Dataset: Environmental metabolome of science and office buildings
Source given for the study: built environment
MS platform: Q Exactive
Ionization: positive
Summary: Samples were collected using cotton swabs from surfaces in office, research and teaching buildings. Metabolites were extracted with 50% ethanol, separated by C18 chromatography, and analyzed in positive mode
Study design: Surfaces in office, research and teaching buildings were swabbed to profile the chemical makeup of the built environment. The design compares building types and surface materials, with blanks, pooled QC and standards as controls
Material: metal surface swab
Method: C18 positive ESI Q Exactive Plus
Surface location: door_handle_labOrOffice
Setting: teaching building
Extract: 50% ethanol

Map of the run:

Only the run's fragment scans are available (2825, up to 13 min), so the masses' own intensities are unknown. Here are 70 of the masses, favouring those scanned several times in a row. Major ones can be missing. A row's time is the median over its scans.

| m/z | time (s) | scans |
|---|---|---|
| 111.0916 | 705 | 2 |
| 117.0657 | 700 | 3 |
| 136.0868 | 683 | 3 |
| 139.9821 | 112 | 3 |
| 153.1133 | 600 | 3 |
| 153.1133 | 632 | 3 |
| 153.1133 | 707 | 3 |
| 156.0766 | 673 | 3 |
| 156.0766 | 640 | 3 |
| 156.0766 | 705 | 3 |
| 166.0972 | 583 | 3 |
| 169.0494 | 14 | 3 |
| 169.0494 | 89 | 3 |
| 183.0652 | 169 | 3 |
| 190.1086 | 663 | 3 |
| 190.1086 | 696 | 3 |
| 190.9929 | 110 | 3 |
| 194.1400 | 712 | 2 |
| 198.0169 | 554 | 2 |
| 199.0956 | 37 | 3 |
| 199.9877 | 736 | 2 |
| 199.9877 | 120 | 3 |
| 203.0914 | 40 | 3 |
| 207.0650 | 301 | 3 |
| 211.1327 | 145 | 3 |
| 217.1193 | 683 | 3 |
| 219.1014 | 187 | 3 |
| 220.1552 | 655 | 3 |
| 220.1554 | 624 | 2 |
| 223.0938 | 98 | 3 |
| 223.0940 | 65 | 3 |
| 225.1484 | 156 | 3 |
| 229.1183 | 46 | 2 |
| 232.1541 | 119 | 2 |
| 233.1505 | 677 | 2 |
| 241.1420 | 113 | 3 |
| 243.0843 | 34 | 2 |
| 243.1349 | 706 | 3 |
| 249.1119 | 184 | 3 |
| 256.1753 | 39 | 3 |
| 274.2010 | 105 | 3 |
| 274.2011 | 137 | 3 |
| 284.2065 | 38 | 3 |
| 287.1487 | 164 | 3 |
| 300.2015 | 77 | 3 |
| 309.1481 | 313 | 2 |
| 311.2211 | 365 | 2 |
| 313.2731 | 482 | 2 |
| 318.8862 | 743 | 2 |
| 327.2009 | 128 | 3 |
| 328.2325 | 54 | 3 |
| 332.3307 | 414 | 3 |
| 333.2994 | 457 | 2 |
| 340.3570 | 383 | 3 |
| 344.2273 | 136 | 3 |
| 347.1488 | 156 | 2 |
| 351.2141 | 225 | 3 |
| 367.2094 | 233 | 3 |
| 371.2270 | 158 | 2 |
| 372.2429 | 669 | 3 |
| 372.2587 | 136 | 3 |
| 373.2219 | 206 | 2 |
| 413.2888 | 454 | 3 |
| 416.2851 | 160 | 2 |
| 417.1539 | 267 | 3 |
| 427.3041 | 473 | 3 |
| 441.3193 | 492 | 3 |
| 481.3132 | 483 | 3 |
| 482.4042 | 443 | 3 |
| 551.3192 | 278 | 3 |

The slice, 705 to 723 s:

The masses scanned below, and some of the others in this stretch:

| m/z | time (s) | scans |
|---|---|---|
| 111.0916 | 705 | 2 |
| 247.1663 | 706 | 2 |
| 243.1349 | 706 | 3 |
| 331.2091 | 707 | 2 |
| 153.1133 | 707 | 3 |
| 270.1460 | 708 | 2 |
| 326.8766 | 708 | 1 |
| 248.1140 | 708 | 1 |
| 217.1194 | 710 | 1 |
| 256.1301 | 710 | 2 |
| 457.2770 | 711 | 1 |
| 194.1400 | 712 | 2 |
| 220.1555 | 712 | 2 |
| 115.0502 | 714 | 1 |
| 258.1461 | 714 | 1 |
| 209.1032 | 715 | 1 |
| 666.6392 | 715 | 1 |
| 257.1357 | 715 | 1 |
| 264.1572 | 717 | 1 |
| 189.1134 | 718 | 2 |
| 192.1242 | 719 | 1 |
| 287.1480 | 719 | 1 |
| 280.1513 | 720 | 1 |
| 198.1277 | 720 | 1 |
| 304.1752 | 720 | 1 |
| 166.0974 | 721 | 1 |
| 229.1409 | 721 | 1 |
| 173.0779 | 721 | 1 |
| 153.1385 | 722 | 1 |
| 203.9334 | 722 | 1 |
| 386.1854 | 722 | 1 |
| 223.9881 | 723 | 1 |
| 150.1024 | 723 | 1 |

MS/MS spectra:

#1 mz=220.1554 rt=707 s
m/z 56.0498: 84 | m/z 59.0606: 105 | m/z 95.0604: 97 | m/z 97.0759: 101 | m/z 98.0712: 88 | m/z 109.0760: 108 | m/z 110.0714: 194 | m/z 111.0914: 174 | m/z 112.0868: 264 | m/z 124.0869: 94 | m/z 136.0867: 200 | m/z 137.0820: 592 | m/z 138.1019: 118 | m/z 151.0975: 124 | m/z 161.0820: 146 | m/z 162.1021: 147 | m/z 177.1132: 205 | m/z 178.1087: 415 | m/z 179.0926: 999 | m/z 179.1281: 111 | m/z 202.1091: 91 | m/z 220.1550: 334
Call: Best ion formula, uncertain: C11H18N5+. Confidence 0.52.
Annotated peaks: m/z 56.0498 C3H6N+; m/z 59.0606 C2H7N2+; m/z 95.0604 C5H7N2+; m/z 97.0759 C5H9N2+; m/z 98.0712 C4H8N3+; m/z 109.0760 C6H9N2+; m/z 110.0714 C5H8N3+; m/z 111.0914 C6H11N2+; m/z 112.0868 C5H10N3+; m/z 124.0869 C6H10N3+; m/z 136.0867 C7H10N3+; m/z 137.0820 C6H9N4+; m/z 138.1019 C7H12N3+; m/z 151.0975 C7H11N4+; m/z 161.0820 C8H9N4+; m/z 162.1021 C9H12N3+; m/z 178.1087 C8H12N5+; m/z 179.1281 C9H15N4+; m/z 220.1550 precursor

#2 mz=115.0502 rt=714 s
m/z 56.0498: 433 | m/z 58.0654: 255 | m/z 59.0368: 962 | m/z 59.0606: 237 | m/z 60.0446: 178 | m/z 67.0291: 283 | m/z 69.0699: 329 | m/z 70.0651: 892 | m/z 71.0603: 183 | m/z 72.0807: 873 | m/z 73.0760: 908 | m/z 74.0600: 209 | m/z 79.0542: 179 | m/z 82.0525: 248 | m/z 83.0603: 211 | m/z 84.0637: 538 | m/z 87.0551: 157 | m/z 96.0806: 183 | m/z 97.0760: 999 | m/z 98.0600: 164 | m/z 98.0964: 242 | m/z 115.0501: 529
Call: Best ion formula, uncertain: C4H7N2O2+. This spectrum alone may not be enough to confirm it.

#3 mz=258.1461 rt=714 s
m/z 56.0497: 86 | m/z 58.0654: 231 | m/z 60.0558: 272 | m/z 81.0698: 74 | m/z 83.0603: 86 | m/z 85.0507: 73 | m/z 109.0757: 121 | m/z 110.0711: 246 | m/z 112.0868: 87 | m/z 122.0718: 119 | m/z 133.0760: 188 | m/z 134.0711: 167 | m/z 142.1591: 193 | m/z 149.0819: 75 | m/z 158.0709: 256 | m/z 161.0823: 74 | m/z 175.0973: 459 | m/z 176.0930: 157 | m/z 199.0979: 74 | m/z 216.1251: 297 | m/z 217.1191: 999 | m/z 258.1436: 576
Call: Best ion formula, uncertain: C12H16N7+. This ion alone may not settle the call. Confidence 0.80.
Annotated peaks: m/z 56.0497 C3H6N+; m/z 58.0654 C3H8N+; m/z 81.0698 C6H9+; m/z 83.0603 C4H7N2+; m/z 109.0757 C6H9N2+; m/z 110.0711 C5H8N3+; m/z 112.0868 C5H10N3+; m/z 122.0718 C6H8N3+; m/z 133.0760 C8H9N2+; m/z 134.0711 C7H8N3+; m/z 149.0819 C7H9N4+; m/z 158.0709 C9H8N3+; m/z 161.0823 C8H9N4+; m/z 175.0973 C9H11N4+; m/z 176.0930 C8H10N5+; m/z 199.0979 C11H11N4+; m/z 216.1251 C11H14N5+; m/z 217.1191 C10H13N6+; m/z 258.1436 precursor

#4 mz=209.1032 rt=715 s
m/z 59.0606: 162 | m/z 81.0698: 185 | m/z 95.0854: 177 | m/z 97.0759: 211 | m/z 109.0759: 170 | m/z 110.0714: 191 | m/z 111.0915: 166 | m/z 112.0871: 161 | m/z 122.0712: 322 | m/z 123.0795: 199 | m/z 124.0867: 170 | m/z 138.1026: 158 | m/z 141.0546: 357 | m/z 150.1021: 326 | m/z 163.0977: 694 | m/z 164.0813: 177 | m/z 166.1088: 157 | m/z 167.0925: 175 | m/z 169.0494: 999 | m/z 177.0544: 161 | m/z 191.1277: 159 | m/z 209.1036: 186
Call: Best ion formula, uncertain: C9H13N4O2+. This scan alone may not settle the call. Confidence 0.76.
Annotated peaks: m/z 59.0606 C2H7N2+; m/z 81.0698 C6H9+; m/z 95.0854 C7H11+; m/z 97.0759 C5H9N2+; m/z 109.0759 C6H9N2+; m/z 110.0714 C5H8N3+; m/z 111.0915 C6H11N2+; m/z 112.0871 C5H10N3+; m/z 122.0712 C6H8N3+; m/z 124.0867 C6H10N3+; m/z 138.1026 C7H12N3+; m/z 150.1021 C8H12N3+; m/z 163.0977 C8H11N4+; m/z 164.0813 C8H10N3O+; m/z 167.0925 C7H11N4O+; m/z 209.1036 precursor

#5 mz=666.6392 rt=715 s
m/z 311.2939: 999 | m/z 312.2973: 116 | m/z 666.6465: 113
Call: Best ion formula, uncertain: C42H84NO4+. Confidence 0.64.
Annotated peaks: m/z 311.2939 C20H39O2+; m/z 666.6465 precursor

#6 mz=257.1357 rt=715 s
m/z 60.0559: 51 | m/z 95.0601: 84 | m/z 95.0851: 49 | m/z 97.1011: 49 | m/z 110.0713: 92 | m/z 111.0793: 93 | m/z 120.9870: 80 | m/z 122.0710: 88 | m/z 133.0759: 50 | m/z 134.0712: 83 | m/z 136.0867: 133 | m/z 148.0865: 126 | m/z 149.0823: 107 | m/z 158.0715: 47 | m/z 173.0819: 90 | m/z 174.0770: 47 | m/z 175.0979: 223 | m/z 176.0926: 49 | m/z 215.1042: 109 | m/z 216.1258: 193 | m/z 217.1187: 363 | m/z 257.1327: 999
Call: Low-mass fragments fit 149.0823 C7H9N4+, 148.0865 C8H10N3+, 136.0867 C7H10N3+, 134.0712 C7H8N3+, 133.0759 C8H9N2+, 122.0710 C6H8N3+, 110.0713 C5H8N3+, 97.1011 C7H13+, 95.0851 C7H11+, 95.0601 C5H7N2+. Possible markers: 110.0713 (histidine immonium).

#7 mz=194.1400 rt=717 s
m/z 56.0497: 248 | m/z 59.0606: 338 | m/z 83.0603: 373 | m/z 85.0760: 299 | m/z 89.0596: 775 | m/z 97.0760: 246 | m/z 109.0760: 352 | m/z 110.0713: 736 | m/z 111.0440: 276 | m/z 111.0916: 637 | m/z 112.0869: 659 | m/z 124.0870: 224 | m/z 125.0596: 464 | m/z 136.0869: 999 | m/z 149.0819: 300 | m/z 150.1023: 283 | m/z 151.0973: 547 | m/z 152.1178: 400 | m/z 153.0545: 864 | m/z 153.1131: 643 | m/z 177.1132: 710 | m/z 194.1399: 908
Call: Best ion formula, uncertain: C9H16N5+. Confidence 0.88.
Annotated peaks: m/z 56.0497 C3H6N+; m/z 59.0606 C2H7N2+; m/z 83.0603 C4H7N2+; m/z 85.0760 C4H9N2+; m/z 97.0760 C5H9N2+; m/z 109.0760 C6H9N2+; m/z 110.0713 C5H8N3+; m/z 111.0916 C6H11N2+; m/z 112.0869 C5H10N3+; m/z 124.0870 C6H10N3+; m/z 136.0869 C7H10N3+; m/z 149.0819 C7H9N4+; m/z 150.1023 C8H12N3+; m/z 151.0973 C7H11N4+; m/z 152.1178 C8H14N3+; m/z 153.1131 C7H13N4+; m/z 194.1399 precursor

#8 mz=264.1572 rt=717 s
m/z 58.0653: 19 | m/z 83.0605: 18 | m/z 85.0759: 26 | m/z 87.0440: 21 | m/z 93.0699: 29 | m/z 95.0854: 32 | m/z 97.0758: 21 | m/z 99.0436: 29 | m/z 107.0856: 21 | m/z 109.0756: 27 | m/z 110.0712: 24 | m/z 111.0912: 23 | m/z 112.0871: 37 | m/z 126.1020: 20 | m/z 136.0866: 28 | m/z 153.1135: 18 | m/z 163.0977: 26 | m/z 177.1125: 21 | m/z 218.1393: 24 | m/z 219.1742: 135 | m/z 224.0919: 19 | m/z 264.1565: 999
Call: Low-mass fragments fit 163.0977 C8H11N4+, 153.1135 C7H13N4+, 126.1020 C6H12N3+, 112.0871 C5H10N3+, 111.0912 C6H11N2+, 107.0856 C8H11+, 99.0436 C5H7O2+, 97.0758 C5H9N2+, 95.0854 C7H11+, 93.0699 C7H9+, 87.0440 C4H7O2+, 85.0759 C4H9N2+, 83.0605 C4H7N2+, 58.0653 C3H8N+.

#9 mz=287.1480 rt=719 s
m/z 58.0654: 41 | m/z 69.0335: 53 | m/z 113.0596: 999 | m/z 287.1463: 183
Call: [M+H]+ of C14H22O6; a weak lead is C=C(C)C(=O)OCCOCCOCCOC(=O)C(=C)C or something close to it. Confidence 0.52.
Candidates for C14H22O6 [M+H]+, with the chance of each: C=C(C)C(=O)OCCOCCOCCOC(=O)C(=C)C, p=40%; other, p=60%
Annotated peaks: m/z 69.0335 C4H5O+; m/z 113.0596 C6H9O2+; m/z 287.1463 precursor

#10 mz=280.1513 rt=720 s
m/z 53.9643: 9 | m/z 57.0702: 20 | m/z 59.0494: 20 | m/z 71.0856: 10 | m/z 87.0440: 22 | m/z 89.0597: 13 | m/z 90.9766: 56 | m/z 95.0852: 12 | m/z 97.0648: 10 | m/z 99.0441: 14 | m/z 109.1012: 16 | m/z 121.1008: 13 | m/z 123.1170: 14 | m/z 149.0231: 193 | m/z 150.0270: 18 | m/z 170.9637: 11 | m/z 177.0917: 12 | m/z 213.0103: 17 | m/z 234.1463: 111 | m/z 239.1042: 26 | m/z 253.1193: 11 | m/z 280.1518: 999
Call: Precursor loses CH2O2 to 234.1463. Low-mass fragments fit 123.1170 C9H15+, 121.1008 C9H13+, 109.1012 C8H13+, 99.0441 C5H7O2+, 97.0648 C6H9O+, 95.0852 C7H11+, 89.0597 C4H9O2+, 87.0440 C4H7O2+, 71.0856 C5H11+, 59.0494 C3H7O+, 57.0702 C4H9+.

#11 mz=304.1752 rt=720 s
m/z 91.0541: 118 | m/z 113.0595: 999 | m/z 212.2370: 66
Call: Elutes with scan 9, and together they fit one molecule, C14H22O6, as [M+H]+ there and [M+NH4]+ here. [M+NH4]+ of C14H22O6; a weak lead is C=C(C)C(=O)OCCOCCOCCOC(=O)C(=C)C or something close to it. Confidence 0.52. Class: Carboxylic acids and derivatives.
Candidates for C14H22O6 [M+NH4]+, with the chance of each: C=C(C)C(=O)OCCOCCOCCOC(=O)C(=C)C, p=44%; other, p=56%
Annotated peaks: m/z 91.0541 C7H7+; m/z 113.0595 C6H9O2+

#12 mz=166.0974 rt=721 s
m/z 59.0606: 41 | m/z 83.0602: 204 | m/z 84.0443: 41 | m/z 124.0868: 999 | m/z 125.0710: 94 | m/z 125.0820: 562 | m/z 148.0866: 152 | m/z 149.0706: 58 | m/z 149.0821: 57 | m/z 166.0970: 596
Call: Likely formula C8H11N3O ([M+H]+, ion C8H12N3O+). Confidence 0.89.
Candidates for C8H11N3O [M+H]+, with the chance of each: N-(2,5-dimethylpyrimidin-4-yl)acetamide, CC(=O)Nc1nc(C)ncc1C (in silico), p=9%; CC(=O)Nc1cnc(C)nc1C (in silico), p=4%; CC(=O)Nc1nc(C)cnc1C (in silico), p=4%; other, p=83%
Annotated peaks: m/z 59.0606 C2H7N2+; m/z 83.0602 C4H7N2+; m/z 84.0443 C4H6NO+; m/z 124.0868 C6H10N3+; m/z 125.0710 C6H9N2O+; m/z 148.0866 C8H10N3+; m/z 149.0706 C8H9N2O+; m/z 166.0970 precursor

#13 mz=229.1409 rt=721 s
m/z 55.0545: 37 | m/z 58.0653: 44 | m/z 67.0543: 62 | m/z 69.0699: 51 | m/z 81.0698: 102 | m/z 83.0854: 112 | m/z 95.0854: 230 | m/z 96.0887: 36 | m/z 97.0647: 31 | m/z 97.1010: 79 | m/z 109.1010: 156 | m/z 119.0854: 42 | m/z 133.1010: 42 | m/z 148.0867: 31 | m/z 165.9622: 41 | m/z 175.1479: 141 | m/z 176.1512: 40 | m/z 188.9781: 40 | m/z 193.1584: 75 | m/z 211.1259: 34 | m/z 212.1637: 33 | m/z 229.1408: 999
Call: Low-mass fragments fit 148.0867 C8H10N3+, 58.0653 C3H8N+.

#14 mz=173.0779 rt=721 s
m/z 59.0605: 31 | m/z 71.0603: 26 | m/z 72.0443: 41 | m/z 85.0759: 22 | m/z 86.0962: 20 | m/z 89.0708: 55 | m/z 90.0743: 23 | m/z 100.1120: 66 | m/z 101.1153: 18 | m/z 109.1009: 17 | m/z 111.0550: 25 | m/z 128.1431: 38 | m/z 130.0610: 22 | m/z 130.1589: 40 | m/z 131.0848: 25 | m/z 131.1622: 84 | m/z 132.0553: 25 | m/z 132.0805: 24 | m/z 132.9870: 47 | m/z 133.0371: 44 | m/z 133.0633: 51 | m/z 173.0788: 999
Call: Low-mass fragments fit 111.0550 C5H7N2O+, 71.0603 C3H7N2+.

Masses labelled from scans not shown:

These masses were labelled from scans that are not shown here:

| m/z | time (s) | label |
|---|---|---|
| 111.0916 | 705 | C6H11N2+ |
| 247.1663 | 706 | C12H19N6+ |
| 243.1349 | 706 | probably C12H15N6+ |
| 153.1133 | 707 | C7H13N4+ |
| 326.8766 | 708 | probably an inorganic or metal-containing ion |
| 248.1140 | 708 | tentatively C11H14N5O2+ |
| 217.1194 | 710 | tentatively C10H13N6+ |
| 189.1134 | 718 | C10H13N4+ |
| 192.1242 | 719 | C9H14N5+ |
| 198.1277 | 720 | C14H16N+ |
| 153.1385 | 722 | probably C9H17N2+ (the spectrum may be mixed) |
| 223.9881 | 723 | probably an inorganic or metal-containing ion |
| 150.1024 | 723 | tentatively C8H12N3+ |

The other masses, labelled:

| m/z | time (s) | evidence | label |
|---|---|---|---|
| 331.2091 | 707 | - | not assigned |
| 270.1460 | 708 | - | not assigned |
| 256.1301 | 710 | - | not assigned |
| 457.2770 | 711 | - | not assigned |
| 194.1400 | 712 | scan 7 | tentatively C9H16N5+ |
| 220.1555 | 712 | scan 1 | tentatively C11H18N5+ |
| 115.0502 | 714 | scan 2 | tentatively C4H7N2O2+ |
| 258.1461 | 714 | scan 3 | tentatively C12H16N7+ |
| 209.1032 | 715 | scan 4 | tentatively C9H13N4O2+ |
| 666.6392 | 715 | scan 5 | tentatively C42H84NO4+ |
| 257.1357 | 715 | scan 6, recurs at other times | not assigned (perhaps background, or a peak's tail) |
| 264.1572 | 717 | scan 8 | not assigned |
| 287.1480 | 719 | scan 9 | tentatively C=C(C)C(=O)OCCOCCOCCOC(=O)C(=C)C or an isomer, C14H22O6 [M+H]+, usually a lab contaminant |
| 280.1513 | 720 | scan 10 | not assigned |
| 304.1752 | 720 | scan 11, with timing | probably [M+NH4]+ of the molecule that gives 287.1480 (tentatively C=C(C)C(=O)OCCOCCOCCOC(=O)C(=C)C or an isomer), usually a lab contaminant |
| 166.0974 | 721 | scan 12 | probably C8H11N3O [M+H]+ |
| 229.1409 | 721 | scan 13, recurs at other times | not assigned (perhaps background, or a peak's tail) |
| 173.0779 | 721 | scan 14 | not assigned |
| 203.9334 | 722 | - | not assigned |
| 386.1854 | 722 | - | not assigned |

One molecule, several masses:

- At 719 s, 2 masses probably come from one molecule, tentatively C=C(C)C(=O)OCCOCCOCCOC(=O)C(=C)C or an isomer (C14H22O6), usually a lab contaminant: 287.1480 [M+H]+ and 304.1752 [M+NH4]+.